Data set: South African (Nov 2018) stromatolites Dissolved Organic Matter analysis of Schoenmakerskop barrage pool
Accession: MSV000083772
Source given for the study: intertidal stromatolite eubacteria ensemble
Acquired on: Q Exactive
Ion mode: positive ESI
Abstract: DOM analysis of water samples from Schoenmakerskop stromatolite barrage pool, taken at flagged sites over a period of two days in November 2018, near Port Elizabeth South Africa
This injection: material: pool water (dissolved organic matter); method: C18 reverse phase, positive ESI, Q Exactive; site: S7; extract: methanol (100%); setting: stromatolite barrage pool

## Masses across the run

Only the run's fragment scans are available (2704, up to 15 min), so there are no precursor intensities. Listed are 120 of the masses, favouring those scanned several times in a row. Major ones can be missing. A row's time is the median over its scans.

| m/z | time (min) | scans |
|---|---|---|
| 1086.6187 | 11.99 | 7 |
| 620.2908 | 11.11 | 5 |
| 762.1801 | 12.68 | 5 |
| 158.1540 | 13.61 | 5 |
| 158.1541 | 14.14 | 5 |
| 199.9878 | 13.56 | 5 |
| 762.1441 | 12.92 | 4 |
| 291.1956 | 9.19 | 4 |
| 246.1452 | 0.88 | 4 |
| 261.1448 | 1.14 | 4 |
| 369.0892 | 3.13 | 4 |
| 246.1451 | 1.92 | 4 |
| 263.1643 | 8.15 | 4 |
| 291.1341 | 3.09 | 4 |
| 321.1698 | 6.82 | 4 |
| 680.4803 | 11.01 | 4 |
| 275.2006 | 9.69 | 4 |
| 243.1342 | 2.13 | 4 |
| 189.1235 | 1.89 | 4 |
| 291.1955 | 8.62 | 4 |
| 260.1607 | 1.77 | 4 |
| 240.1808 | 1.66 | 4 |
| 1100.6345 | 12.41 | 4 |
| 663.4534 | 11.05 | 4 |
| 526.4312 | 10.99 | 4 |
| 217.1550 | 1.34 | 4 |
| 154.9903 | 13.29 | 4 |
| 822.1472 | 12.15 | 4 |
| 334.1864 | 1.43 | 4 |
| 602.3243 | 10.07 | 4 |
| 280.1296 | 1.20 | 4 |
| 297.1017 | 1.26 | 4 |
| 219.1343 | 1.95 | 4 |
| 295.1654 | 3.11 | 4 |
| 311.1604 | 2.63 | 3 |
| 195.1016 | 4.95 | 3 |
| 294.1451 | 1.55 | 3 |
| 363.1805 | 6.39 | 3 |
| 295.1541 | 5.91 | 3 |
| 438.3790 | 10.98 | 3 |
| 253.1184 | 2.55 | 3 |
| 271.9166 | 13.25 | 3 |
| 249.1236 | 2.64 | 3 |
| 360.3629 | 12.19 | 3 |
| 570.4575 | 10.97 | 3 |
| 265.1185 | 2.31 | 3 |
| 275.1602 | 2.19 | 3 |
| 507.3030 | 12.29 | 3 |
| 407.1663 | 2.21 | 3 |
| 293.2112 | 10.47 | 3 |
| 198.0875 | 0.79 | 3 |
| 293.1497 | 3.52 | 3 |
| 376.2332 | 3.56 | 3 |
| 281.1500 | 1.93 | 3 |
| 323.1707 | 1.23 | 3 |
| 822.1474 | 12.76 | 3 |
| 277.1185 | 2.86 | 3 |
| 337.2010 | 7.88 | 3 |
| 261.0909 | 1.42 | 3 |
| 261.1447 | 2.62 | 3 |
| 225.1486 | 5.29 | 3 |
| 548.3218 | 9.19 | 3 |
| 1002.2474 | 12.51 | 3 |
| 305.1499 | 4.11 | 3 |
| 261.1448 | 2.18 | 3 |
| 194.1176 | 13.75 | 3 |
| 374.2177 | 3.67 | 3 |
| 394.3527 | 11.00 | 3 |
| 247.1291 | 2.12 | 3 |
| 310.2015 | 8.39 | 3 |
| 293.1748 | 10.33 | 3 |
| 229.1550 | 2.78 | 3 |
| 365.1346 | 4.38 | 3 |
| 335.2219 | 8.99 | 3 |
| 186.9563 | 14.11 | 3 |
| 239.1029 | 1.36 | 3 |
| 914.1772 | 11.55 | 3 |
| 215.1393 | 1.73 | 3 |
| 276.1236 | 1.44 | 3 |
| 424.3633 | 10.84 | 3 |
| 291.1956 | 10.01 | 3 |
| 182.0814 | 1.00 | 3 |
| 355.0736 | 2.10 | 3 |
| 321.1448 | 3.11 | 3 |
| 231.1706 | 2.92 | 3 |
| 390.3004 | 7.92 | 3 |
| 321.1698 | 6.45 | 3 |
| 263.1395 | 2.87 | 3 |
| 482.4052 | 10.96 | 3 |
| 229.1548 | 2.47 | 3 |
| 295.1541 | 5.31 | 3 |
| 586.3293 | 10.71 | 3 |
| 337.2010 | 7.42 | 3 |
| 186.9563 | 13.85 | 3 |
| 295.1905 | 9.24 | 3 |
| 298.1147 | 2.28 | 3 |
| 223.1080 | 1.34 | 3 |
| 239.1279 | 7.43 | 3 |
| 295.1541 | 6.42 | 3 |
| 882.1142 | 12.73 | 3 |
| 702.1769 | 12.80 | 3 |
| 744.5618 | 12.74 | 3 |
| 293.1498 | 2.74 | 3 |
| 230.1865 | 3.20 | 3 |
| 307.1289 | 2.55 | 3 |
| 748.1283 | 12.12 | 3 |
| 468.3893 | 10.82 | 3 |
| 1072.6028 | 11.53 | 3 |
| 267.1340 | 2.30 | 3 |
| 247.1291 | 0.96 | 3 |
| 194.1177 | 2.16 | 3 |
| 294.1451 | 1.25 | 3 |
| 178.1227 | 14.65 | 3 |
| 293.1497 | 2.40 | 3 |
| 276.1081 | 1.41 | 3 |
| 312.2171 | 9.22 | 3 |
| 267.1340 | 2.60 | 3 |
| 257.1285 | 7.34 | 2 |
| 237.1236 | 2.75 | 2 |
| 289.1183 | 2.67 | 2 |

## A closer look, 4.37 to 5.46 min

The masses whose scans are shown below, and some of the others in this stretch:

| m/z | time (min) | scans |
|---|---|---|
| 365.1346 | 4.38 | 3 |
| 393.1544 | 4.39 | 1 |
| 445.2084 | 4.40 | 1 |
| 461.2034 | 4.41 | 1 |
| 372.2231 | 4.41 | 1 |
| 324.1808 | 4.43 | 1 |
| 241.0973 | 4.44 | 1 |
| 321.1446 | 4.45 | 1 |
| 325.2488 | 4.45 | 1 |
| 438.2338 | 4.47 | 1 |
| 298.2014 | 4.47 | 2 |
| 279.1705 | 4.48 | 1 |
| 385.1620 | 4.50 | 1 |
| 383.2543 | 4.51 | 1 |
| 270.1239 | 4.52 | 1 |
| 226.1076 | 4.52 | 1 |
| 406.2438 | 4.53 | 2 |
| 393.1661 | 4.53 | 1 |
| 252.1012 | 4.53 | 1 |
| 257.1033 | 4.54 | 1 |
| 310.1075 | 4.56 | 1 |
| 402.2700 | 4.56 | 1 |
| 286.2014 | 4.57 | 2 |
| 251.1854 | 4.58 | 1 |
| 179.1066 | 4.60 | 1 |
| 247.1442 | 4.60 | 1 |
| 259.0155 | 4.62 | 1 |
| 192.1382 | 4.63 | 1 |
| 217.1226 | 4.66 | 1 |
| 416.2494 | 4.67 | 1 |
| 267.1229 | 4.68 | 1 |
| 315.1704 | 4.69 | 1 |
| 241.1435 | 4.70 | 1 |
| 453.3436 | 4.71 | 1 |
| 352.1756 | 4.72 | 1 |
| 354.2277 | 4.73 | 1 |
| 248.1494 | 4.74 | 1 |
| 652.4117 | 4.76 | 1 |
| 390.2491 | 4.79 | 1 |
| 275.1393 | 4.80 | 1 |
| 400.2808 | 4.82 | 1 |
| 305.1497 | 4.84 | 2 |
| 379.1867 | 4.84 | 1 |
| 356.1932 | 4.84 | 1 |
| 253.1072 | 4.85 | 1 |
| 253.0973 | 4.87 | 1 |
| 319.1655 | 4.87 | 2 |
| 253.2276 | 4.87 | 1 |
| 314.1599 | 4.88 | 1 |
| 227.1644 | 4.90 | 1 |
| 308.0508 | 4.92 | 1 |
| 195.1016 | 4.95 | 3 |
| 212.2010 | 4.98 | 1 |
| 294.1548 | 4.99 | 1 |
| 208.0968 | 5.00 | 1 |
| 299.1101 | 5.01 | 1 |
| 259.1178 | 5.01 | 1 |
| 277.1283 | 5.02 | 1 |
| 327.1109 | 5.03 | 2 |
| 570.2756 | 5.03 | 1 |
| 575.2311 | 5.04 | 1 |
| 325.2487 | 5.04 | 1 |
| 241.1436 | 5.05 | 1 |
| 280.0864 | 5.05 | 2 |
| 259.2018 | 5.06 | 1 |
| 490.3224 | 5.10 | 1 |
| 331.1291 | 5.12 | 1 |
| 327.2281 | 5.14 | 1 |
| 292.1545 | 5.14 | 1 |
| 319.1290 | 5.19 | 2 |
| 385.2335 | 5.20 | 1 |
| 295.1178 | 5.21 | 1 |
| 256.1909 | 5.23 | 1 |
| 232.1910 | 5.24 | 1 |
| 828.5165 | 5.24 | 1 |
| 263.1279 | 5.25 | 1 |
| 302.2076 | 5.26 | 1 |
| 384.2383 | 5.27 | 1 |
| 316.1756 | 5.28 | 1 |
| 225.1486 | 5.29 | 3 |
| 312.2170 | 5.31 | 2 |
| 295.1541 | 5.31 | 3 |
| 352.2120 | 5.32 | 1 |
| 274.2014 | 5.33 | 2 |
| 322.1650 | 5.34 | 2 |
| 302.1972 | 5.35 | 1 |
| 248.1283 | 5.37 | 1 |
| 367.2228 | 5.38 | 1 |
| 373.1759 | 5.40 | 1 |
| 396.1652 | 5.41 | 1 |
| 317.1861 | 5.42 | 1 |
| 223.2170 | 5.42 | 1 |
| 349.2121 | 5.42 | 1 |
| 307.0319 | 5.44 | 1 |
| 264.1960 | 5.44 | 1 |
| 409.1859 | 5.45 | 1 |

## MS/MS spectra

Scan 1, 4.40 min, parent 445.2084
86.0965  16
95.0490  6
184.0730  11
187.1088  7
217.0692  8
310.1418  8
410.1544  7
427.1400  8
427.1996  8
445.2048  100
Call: Low-mass fragments fit 95.0490 C6H7O+, 86.0965 C5H12N+. Formula candidates: C22H29N4O6+ 0.19.

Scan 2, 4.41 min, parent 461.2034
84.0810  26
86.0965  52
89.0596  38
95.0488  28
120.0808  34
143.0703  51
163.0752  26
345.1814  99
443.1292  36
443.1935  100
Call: Neutral losses: H2O to 443.1935. Formula candidates: C22H29N4O7+ 0.90. If right, neutral C22H28N4O7, [M+H]+. Under C22H29N4O7+: assigned ions: 443.1935 C22H27N4O6+, 345.1814 C19H25N2O4+, 163.0752 C10H11O2+, 143.0703 C7H11O3+, 120.0808 C8H10N+, 95.0488 C6H7O+, 89.0596 C4H9O2+, 86.0965 C5H12N+, 84.0810 C5H10N+.

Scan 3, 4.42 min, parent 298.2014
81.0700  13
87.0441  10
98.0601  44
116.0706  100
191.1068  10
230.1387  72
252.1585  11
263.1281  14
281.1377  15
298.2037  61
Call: Neutral losses: C2H6O to 252.1585, C5H8 to 230.1387. Low-mass fragments fit 116.0706 C5H10NO2+, 98.0601 C5H8NO+, 87.0441 C4H7O2+, 81.0700 C6H9+. Formula candidates: C16H28NO4+ 0.38.

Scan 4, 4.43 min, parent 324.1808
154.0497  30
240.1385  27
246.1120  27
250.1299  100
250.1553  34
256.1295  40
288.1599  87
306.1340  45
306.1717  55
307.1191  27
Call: C17H26NO5+; most likely C17H25NO5 as [M+H]+. No structure assigned.

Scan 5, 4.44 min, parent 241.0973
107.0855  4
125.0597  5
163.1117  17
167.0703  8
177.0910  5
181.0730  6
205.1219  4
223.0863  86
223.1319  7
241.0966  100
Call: [M+H]+ of C14H12N2O2; a weak lead is O=C(O)CCc1nccc2c1[nH]c1ccccc12 or something close to it.
Ranked candidates for C14H12N2O2 [M+H]+: 10% O=C(O)CCc1nccc2c1[nH]c1ccccc12; 90% other
Assigned peaks: 125.0597 C7H9O2+ (C7H4N2 lost); 223.0863 C14H11N2O+ (H2O lost); 241.0966 C14H13N2O2+ precursor

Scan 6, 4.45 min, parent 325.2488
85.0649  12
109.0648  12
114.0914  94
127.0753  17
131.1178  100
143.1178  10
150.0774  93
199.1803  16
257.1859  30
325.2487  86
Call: Ion formula probably C18H33N2O3+.
Assigned peaks: 85.0649 C5H9O+; 109.0648 C7H9O+; 114.0914 C6H12NO+; 127.0753 C7H11O2+ (C11H22N2O lost); 131.1178 C6H15N2O+ (C12H18O2 lost); 143.1178 C7H15N2O+ (C11H18O2 lost); 199.1803 C11H23N2O+ (C7H10O2 lost); 257.1859 C13H25N2O3+ (C5H8 lost); 325.2487 C18H33N2O3+ precursor

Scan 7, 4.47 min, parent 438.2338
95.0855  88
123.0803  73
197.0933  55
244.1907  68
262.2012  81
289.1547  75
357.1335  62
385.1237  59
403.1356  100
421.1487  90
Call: Neutral losses: C6H8O6 to 262.2012. Low-mass fragments fit 123.0803 C8H11O+, 95.0855 C7H11+.

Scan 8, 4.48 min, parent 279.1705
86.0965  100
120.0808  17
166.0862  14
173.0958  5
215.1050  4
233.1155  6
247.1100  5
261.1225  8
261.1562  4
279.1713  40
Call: [M+H]+ of C15H22N2O3; a weak lead is H-Leu-Phe-OH, CC(C)CC(N)C(=O)NC(Cc1ccccc1)C(=O)O or something close to it. Class: Carboxylic acids and derivatives.
Ranked candidates for C15H22N2O3 [M+H]+: 26% H-Leu-Phe-OH, CC(C)CC(N)C(=O)NC(Cc1ccccc1)C(=O)O; 7% H-Ile-Phe, CCC(C)C(N)C(=O)NC(Cc1ccccc1)C(=O)O; 67% other
Assigned peaks: 86.0965 C5H12N+ (C10H11NO3 lost); 120.0808 C8H10N+ (C7H13NO3 lost); 166.0862 C9H12NO2+ (C6H11NO lost); 173.0958 C12H13O+ (C3H10N2O2 lost); 279.1713 C15H23N2O3+ precursor

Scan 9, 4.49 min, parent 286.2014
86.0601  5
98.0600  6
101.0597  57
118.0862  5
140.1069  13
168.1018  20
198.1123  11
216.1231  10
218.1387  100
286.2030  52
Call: Neutral losses: C5H8 to 218.1387. Formula candidates: C15H28NO4+ 0.64. Under C15H28NO4+: assigned ions: 218.1387 C10H20NO4+, 216.1231 C10H18NO4+, 198.1123 C10H16NO3+, 168.1018 C9H14NO2+, 140.1069 C8H14NO+, 118.0862 C5H12NO2+, 101.0597 C5H9O2+, 98.0600 C5H8NO+, 86.0601 C4H8NO+.

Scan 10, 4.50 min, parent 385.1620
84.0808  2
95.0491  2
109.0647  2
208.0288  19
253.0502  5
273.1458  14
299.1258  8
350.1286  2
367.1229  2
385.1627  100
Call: C20H26NaO6+; most likely C20H26O6 as [M+Na]+. No structure assigned.
Assigned peaks: 95.0491 C6H7O+; 109.0647 C7H9O+; 273.1458 C15H22NaO3+ (C5H4O3 lost); 299.1258 C16H20NaO4+ (C4H6O2 lost); 385.1627 C20H26NaO6+ precursor

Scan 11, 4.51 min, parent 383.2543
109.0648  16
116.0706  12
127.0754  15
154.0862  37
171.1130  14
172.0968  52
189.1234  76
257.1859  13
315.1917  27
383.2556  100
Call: Neutral losses: C5H8 to 315.1917. Formula candidates: C20H35N2O5+ 0.56. If right, neutral C20H34N2O5, [M+H]+. Under C20H35N2O5+: peaks explained: 315.1917 C15H27N2O5+, 257.1859 C13H25N2O3+, 189.1234 C8H17N2O3+, 172.0968 C8H14NO3+, 171.1130 C8H15N2O2+, 154.0862 C8H12NO2+, 127.0754 C7H11O2+, 116.0706 C5H10NO2+, 109.0648 C7H9O+.

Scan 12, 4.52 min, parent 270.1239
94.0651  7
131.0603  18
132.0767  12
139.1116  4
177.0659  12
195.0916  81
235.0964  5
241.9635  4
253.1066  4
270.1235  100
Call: Tentatively 2-(dianilinomethylideneamino)acetic acid, O=C(O)CN=C(Nc1ccccc1)Nc1ccccc1 (C15H15N3O2, [M+H]+). Class: Benzene and substituted derivatives.
Ranked candidates for C15H15N3O2 [M+H]+: 64% 2-(dianilinomethylideneamino)acetic acid, O=C(O)CN=C(Nc1ccccc1)Nc1ccccc1; 36% other
Assigned peaks: 94.0651 C6H8N+ (C9H8N2O2 lost); 131.0603 C8H7N2+ (C7H9NO2 lost); 132.0767 C4H10N3O2+ (C11H6 lost); 177.0659 C9H9N2O2+ (C6H7N lost); 195.0916 C13H11N2+ (C2H5NO2 lost); 270.1235 C15H16N3O2+ precursor

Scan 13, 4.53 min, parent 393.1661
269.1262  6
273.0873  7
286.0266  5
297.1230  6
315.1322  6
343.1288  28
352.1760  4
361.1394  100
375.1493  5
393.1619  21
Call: Neutral losses: CH4O to 361.1394. Formula candidates: C19H25N2O7+ 0.39.

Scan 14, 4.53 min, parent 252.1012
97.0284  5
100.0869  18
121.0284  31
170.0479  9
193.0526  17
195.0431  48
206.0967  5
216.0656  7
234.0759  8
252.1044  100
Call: Neutral losses: CH2O2 to 206.0967. Formula candidates: C8H18N3O4S+ 0.80. If right, neutral C8H17N3O4S, [M+H]+. Under C8H18N3O4S+: fragment formulas: 206.0967 C7H16N3O2S+, 195.0431 C5H11N2O4S+, 193.0526 C7H13O4S+, 170.0479 C4H12NO4S+, 121.0284 C7H5O2+, 100.0869 C4H10N3+, 97.0284 C5H5O2+.

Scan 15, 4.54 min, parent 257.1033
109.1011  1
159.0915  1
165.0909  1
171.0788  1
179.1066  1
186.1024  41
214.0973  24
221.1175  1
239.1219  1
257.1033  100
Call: [M+H]+ of C13H12N4O2, probably Lumiflavin, Cc1cc2nc3c(O)nc(=O)nc-3n(C)c2cc1C. Class: Pteridines and derivatives.
Ranked candidates for C13H12N4O2 [M+H]+: 82% Lumiflavin, Cc1cc2nc3c(O)nc(=O)nc-3n(C)c2cc1C; 18% other
Assigned peaks: 186.1024 C11H12N3+ (C2HNO2 lost); 214.0973 C12H12N3O+ (HNCO lost); 257.1033 C13H13N4O2+ precursor

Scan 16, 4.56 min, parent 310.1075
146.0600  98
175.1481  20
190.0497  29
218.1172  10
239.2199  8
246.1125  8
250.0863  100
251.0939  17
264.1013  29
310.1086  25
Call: The ion is C18H16NO4+.
Assigned peaks: 146.0600 C9H8NO+ (C9H8O3 lost); 190.0497 C10H8NO3+ (C8H8O lost); 250.0863 C16H12NO2+ (C2H4O2 lost); 251.0939 C16H13NO2+•; 264.1013 C17H14NO2+ (CH2O2 lost); 310.1086 C18H16NO4+ precursor

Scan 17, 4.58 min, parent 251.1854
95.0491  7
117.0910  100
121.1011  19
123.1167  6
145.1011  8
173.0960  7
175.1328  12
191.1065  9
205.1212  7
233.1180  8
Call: Low-mass fragments fit 117.0910 C6H13O2+. Formula candidates: C12H27O5+ 0.38.

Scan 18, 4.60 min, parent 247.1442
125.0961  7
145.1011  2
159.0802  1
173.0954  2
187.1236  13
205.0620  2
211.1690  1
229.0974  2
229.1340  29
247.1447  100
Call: Ion formula probably C14H19N2O2+. This scan alone may not settle the call.
Assigned peaks: 125.0961 C8H13O+ (C6H6N2O lost); 145.1011 C11H13+ (C3H6N2O2 lost); 159.0802 C11H11O+ (C3H8N2O lost); 173.0954 C12H13O+ (C2H6N2O lost); 187.1236 C12H15N2+ (C2H4O2 lost); 229.1340 C14H17N2O+ (H2O lost); 247.1447 C14H19N2O2+ precursor

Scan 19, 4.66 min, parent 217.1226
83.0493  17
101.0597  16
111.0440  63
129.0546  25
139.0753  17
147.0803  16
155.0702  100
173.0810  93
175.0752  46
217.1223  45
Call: Ion formula probably C14H17O2+. Possibly formed in the source.

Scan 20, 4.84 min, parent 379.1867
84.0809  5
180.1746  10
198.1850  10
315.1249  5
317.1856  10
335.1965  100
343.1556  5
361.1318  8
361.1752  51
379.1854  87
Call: Ion formula probably C19H27N2O6+.
Assigned peaks: 84.0809 C5H10N+; 180.1746 C12H22N+ (C7H5NO6 lost); 317.1856 C18H25N2O3+ (CH2O3 lost); 335.1965 C18H27N2O4+ (CO2 lost); 361.1752 C19H25N2O5+ (H2O lost); 379.1854 C19H27N2O6+ precursor

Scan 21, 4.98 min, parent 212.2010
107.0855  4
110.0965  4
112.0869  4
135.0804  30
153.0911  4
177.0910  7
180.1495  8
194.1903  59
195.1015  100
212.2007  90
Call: Ion formula probably C13H26NO+. This spectrum alone may not be enough to confirm it.

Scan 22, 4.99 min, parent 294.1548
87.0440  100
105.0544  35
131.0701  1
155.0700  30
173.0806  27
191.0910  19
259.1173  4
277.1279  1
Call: Tentatively 3R-[3R-(3R-Hydroxybutyryloxy)-butyryloxy)buteric acid, CC(O)CC(=O)OC(C)CC(=O)OC(C)CC(=O)O (C12H20O7, [M+NH4]+). Class: Carboxylic acids and derivatives.
Ranked candidates for C12H20O7 [M+NH4]+: 70% 3R-[3R-(3R-Hydroxybutyryloxy)-butyryloxy)buteric acid, CC(O)CC(=O)OC(C)CC(=O)OC(C)CC(=O)O; 30% other
Assigned peaks: 87.0440 C4H7O2+; 105.0544 C4H9O3+ (C8H15NO4 lost); 155.0700 C8H11O3+; 173.0806 C8H13O4+ (C4H11NO3 lost); 191.0910 C8H15O5+ (C4H9NO2 lost)

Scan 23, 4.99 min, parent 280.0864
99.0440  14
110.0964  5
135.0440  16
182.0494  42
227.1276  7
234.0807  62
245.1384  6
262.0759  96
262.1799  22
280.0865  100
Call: C11H14N5O2S+; most likely C11H13N5O2S as [M+H]+. No structure assigned. Class: Imidazopyrimidines.
Ranked candidates for C11H13N5O2S [M+H]+: 22% CSc1nc(NCC=C(C)C(=O)O)c2[nH]cnc2n1 (in silico); 78% other
Assigned peaks: 99.0440 C5H7O2+ (C6H7N5S lost); 110.0964 C7H12N+ (C4H2N4O2S lost); 135.0440 C8H7O2+ (C3H7N5S lost); 182.0494 C6H8N5S+ (C5H6O2 lost); 234.0807 C10H12N5S+ (CH2O2 lost); 262.0759 C11H12N5OS+ (H2O lost); 280.0865 C11H14N5O2S+ precursor

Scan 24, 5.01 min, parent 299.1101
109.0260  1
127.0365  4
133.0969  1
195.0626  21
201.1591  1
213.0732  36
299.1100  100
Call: Comes out with scan 22, and the two masses fit one molecule, C12H20O7, as [M+NH4]+ there and [M+Na]+ here. [M+Na]+ of C12H20O7, probably 3R-[3R-(3R-Hydroxybutyryloxy)-butyryloxy)buteric acid, CC(O)CC(=O)OC(C)CC(=O)OC(C)CC(=O)O.
Ranked candidates for C12H20O7 [M+Na]+: 71% 3R-[3R-(3R-Hydroxybutyryloxy)-butyryloxy)buteric acid, CC(O)CC(=O)OC(C)CC(=O)OC(C)CC(=O)O; 29% other
Assigned peaks: 127.0365 C4H8NaO3+ (C8H12O4 lost); 195.0626 C8H12NaO4+ (C4H8O3 lost); 213.0732 C8H14NaO5+ (C4H6O2 lost); 299.1100 C12H20NaO7+ precursor

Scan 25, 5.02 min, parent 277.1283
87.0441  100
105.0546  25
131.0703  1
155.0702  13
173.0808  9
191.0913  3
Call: Comes out with scan 24, and together they fit one molecule, C12H20O7, as [M+Na]+ there and [M+H]+ here. So this ion is probably C12H21O7+.
Assigned peaks: 87.0441 C4H7O2+ (C8H14O5 lost); 105.0546 C4H9O3+ (C8H12O4 lost); 155.0702 C8H11O3+ (C4H10O4 lost); 173.0808 C8H13O4+ (C4H8O3 lost)

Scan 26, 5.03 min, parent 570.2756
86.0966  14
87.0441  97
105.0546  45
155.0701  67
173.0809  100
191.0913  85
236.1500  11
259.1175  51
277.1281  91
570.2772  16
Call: Elutes with scan 22, and together they fit one molecule, C12H20O7, as [M+NH4]+ there and [2M+NH4]+ here. The ion is then C24H44NO14+.
Assigned peaks: 86.0966 C5H12N+; 87.0441 C4H7O2+; 105.0546 C4H9O3+; 155.0701 C8H11O3+; 173.0809 C8H13O4+; 191.0913 C8H15O5+; 236.1500 C10H22NO5+; 259.1175 C12H19O6+; 277.1281 C12H21O7+; 570.2772 C24H44NO14+ precursor

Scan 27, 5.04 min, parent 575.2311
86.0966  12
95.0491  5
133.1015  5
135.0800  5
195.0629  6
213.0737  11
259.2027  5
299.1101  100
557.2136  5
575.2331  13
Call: Elutes with scan 24, and the two masses fit one molecule, C12H20O7, as [M+Na]+ there and [2M+Na]+ here. From this scan alone: Low-mass fragments fit 135.0800 C9H11O+, 86.0966 C5H12N+.

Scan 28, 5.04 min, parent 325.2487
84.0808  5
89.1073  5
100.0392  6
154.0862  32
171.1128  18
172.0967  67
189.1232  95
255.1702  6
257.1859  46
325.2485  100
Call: C18H33N2O3+; most likely C18H32N2O3 as [M+H]+. No structure assigned.
Assigned peaks: 84.0808 C5H10N+; 89.1073 C4H13N2+; 100.0392 C4H6NO2+; 154.0862 C8H12NO2+ (C10H21NO lost); 171.1128 C8H15N2O2+ (C10H18O lost); 172.0967 C8H14NO3+ (C10H19N lost); 189.1232 C8H17N2O3+ (C10H16 lost); 255.1702 C13H23N2O3+ (C5H10 lost); 257.1859 C13H25N2O3+ (C5H8 lost); 325.2485 C18H33N2O3+ precursor

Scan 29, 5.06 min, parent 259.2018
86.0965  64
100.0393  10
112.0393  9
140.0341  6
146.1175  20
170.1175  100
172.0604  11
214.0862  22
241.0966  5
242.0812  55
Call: C13H27N2O3+; most likely C13H26N2O3 as [M+H]+. No structure assigned. Class: Carboxylic acids and derivatives.
Assigned peaks: 86.0965 C5H12N+ (C8H15NO3 lost); 100.0393 C4H6NO2+ (C9H21NO lost); 112.0393 C5H6NO2+; 146.1175 C7H16NO2+ (C6H11NO lost); 170.1175 C9H16NO2+ (C4H11NO lost)

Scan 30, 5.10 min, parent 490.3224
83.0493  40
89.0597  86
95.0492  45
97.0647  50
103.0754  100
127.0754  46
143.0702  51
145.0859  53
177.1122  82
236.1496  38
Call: The ion is C21H48NO11+.
Assigned peaks: 83.0493 C5H7O+; 89.0597 C4H9O2+; 95.0492 C6H7O+; 97.0647 C6H9O+; 103.0754 C5H11O2+; 127.0754 C7H11O2+; 143.0702 C7H11O3+; 145.0859 C7H13O3+; 177.1122 C8H17O4+; 236.1496 C10H22NO5+

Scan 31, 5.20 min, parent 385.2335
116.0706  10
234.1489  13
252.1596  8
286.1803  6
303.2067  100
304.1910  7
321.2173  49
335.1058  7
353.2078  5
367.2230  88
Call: C19H33N2O6+; most likely C19H32N2O6 as [M+H]+. No structure assigned.
Assigned peaks: 116.0706 C5H10NO2+; 234.1489 C14H20NO2+ (C5H13NO4 lost); 252.1596 C14H22NO3+ (C5H11NO3 lost); 286.1803 C18H24NO2+; 303.2067 C18H27N2O2+; 304.1910 C18H26NO3+; 321.2173 C18H29N2O3+ (CH2O2 + H2O lost); 353.2078 C18H29N2O5+ (CH4O lost); 367.2230 C19H31N2O5+ (H2O lost)

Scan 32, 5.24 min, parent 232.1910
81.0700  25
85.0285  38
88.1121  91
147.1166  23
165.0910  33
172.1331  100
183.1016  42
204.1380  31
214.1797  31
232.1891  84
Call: Neutral losses: H2O to 214.1797. Low-mass fragments fit 172.1331 C9H18NO2+, 88.1121 C5H14N+.

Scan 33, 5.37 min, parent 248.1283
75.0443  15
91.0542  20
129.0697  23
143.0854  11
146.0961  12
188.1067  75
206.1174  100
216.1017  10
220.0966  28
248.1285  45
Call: The ion is C14H18NO3+.
Assigned peaks: 75.0443 C3H7O2+ (C11H11NO lost); 91.0542 C7H7+ (C7H11NO3 lost); 129.0697 C10H9+ (C4H9NO3 lost); 143.0854 C11H11+ (C3H7NO3 lost); 146.0961 C10H12N+ (C4H6O3 lost); 188.1067 C12H14NO+ (C2H4O2 lost); 206.1174 C12H16NO2+ (C2H2O lost); 216.1017 C13H14NO2+ (CH4O lost); 220.0966 C12H14NO3+ (C2H4 lost); 248.1285 C14H18NO3+ precursor

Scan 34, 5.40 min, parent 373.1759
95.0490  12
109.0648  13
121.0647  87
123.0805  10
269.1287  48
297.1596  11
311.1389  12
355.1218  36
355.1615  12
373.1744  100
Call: The ion is C20H25N2O5+. This scan alone may not settle the call.
Assigned peaks: 95.0490 C6H7O+; 109.0648 C7H9O+; 121.0647 C8H9O+; 123.0805 C8H11O+; 269.1287 C16H17N2O2+ (C4H8O3 lost); 297.1596 C18H21N2O2+ (C2H4O3 lost); 311.1389 C18H19N2O3+ (C2H6O2 lost); 373.1744 C20H25N2O5+ precursor

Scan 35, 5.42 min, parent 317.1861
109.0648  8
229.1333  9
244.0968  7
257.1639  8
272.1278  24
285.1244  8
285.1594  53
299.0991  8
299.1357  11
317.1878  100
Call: C18H24N2O3, seen as [M+H]+; assigned to Amquinate, CCCc1cc2c(O)c(C(=O)OC)cnc2cc1N(CC)CC.
Ranked candidates for C18H24N2O3 [M+H]+: 96% Amquinate, CCCc1cc2c(O)c(C(=O)OC)cnc2cc1N(CC)CC; 4% other
Assigned peaks: 109.0648 C7H9O+; 229.1333 C14H17N2O+ (C4H8O2 lost); 244.0968 C14H14NO3+ (*c1cc2ncc(C(=O)OC)c(O)c2cc1CCC); 257.1639 C16H21N2O+ (*c1cnc2cc(N(CC)CC)c(CCC)cc2c1O); 272.1278 C16H18NO3+ (C2H7N lost); 285.1594 C17H21N2O2+ (CH4O lost); 317.1878 C18H25N2O3+ precursor

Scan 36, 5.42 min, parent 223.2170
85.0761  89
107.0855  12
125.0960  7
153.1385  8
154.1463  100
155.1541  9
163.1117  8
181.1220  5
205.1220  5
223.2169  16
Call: The ion is C14H27N2+.
Assigned peaks: 85.0761 C4H9N2+ (C10H18 lost); 107.0855 C8H11+ (C6H16N2 lost); 153.1385 C9H17N2+ (C5H10 lost); 155.1541 C9H19N2+ (C5H8 lost); 223.2169 C14H27N2+ precursor

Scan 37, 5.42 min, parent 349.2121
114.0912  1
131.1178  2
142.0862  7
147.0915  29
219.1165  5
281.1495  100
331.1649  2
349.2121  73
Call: The ion is C19H29N2O4+.
Assigned peaks: 142.0862 C7H12NO2+; 147.0915 C9H11N2+; 219.1165 C17H15+; 281.1495 C14H21N2O4+ (C5H8 lost); 349.2121 C19H29N2O4+ precursor

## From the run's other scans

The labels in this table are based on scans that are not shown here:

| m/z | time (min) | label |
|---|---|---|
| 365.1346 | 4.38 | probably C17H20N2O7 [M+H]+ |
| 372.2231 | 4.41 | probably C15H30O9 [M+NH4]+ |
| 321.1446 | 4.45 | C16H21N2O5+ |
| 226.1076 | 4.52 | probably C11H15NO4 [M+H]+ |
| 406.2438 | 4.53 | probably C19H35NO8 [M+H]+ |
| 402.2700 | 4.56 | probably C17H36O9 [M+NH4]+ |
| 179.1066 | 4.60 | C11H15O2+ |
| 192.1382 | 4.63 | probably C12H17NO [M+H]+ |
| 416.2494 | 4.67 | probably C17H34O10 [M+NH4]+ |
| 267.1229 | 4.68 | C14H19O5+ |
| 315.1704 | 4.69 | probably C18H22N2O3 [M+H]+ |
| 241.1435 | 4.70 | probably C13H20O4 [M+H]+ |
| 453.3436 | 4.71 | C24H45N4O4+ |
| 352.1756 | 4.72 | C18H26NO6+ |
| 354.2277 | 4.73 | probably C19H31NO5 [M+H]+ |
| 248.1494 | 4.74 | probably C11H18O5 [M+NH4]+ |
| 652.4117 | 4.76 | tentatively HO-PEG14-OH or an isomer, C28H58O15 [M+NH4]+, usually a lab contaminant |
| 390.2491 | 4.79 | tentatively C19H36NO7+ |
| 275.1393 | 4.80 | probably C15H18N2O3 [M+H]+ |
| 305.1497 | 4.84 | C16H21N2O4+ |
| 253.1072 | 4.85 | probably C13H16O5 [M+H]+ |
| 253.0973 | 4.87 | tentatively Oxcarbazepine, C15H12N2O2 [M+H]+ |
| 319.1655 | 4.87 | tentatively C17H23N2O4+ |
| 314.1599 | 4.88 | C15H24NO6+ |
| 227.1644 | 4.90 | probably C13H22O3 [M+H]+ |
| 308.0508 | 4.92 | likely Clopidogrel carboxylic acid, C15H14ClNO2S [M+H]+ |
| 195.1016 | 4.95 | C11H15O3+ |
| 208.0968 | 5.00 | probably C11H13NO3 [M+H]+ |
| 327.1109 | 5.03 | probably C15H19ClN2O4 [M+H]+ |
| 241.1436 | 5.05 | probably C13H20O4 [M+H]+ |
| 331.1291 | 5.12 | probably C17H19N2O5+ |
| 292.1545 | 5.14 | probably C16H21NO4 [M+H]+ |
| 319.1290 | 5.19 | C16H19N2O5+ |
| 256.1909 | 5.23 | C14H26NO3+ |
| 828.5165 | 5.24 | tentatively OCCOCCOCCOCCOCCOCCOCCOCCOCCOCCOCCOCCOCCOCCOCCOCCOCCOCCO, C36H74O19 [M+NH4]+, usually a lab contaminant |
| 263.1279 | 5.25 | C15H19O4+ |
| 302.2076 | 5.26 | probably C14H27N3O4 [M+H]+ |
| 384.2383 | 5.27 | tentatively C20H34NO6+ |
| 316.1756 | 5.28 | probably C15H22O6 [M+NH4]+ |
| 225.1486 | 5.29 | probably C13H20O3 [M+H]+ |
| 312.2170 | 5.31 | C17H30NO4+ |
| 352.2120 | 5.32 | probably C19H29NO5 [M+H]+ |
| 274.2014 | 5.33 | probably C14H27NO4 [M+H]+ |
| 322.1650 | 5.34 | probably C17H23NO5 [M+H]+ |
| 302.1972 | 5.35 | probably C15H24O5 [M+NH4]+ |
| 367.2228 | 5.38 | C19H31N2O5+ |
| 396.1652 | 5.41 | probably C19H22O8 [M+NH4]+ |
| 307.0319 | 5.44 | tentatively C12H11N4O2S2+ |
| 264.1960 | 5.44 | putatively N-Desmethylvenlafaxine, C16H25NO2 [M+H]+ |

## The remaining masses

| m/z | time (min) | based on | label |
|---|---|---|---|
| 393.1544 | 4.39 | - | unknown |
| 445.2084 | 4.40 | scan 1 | unknown |
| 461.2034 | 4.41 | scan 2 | unknown |
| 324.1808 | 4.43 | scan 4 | probably C17H25NO5 [M+H]+ |
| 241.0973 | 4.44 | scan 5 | tentatively O=C(O)CCc1nccc2c1[nH]c1ccccc12 or an isomer, C14H12N2O2 [M+H]+ |
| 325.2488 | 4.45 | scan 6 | tentatively C18H33N2O3+ |
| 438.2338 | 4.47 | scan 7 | unknown |
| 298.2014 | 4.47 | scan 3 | unknown |
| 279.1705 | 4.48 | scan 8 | tentatively H-Leu-Phe-OH or an isomer, C15H22N2O3 [M+H]+ |
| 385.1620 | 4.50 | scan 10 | probably C20H26O6 [M+Na]+ |
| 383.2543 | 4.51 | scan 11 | unknown |
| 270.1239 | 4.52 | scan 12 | tentatively 2-(dianilinomethylideneamino)acetic acid, C15H15N3O2 [M+H]+ |
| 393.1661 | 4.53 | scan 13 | unknown |
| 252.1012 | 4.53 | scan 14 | unknown |
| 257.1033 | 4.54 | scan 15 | likely Lumiflavin, C13H12N4O2 [M+H]+ |
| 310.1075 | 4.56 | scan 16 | C18H16NO4+ |
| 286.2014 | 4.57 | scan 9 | unknown |
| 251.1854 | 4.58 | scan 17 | unknown |
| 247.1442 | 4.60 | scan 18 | tentatively C14H19N2O2+ |
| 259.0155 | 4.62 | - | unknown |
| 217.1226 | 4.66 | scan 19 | tentatively C14H17O2+ |
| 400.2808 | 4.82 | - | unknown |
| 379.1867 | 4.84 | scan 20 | tentatively C19H27N2O6+ |
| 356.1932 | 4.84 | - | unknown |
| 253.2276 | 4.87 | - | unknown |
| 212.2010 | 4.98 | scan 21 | tentatively C13H26NO+ |
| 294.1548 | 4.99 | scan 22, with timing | probably [M+NH4]+ of the molecule that gives 299.1101 (C12H20O7) |
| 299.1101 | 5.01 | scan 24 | likely 3R-[3R-(3R-Hydroxybutyryloxy)-butyryloxy)buteric acid, C12H20O7 [M+Na]+ |
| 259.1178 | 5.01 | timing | probably [M+H-H2O]+ of the molecule that gives 570.2756 (C12H20O7) |
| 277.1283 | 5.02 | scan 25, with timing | probably [M+H]+ of the molecule that gives 299.1101 (C12H20O7) |
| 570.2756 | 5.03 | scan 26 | probably C12H20O7 [2M+NH4]+ |
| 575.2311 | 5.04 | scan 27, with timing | probably [2M+Na]+ of the molecule that gives 299.1101 (C12H20O7) |
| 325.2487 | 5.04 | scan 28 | probably C18H32N2O3 [M+H]+ |
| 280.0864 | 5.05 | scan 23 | probably C11H13N5O2S [M+H]+ |
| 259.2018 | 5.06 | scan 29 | probably C13H26N2O3 [M+H]+ |
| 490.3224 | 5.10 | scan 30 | C21H48NO11+ |
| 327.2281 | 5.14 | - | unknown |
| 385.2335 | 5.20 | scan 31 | probably C19H32N2O6 [M+H]+ |
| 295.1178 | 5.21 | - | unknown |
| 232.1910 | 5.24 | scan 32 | unknown |
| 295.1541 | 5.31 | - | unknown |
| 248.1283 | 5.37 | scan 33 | C14H18NO3+ |
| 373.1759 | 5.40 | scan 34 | probably C20H25N2O5+ |
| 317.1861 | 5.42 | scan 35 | Amquinate, C18H24N2O3 [M+H]+ |
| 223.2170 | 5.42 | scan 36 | C14H27N2+ |
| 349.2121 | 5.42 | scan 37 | C19H29N2O4+ |
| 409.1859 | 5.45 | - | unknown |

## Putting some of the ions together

- At 5.01 min, 4 masses probably come from one molecule, likely 3R-[3R-(3R-Hydroxybutyryloxy)-butyryloxy)buteric acid (C12H20O7): 299.1101 [M+Na]+, 277.1283 [M+H]+, 294.1548 [M+NH4]+ and 575.2311 [2M+Na]+.
- At 5.03 min, 2 masses probably come from one molecule, C12H20O7: 570.2756 [2M+NH4]+ and 259.1178 [M+H-H2O]+.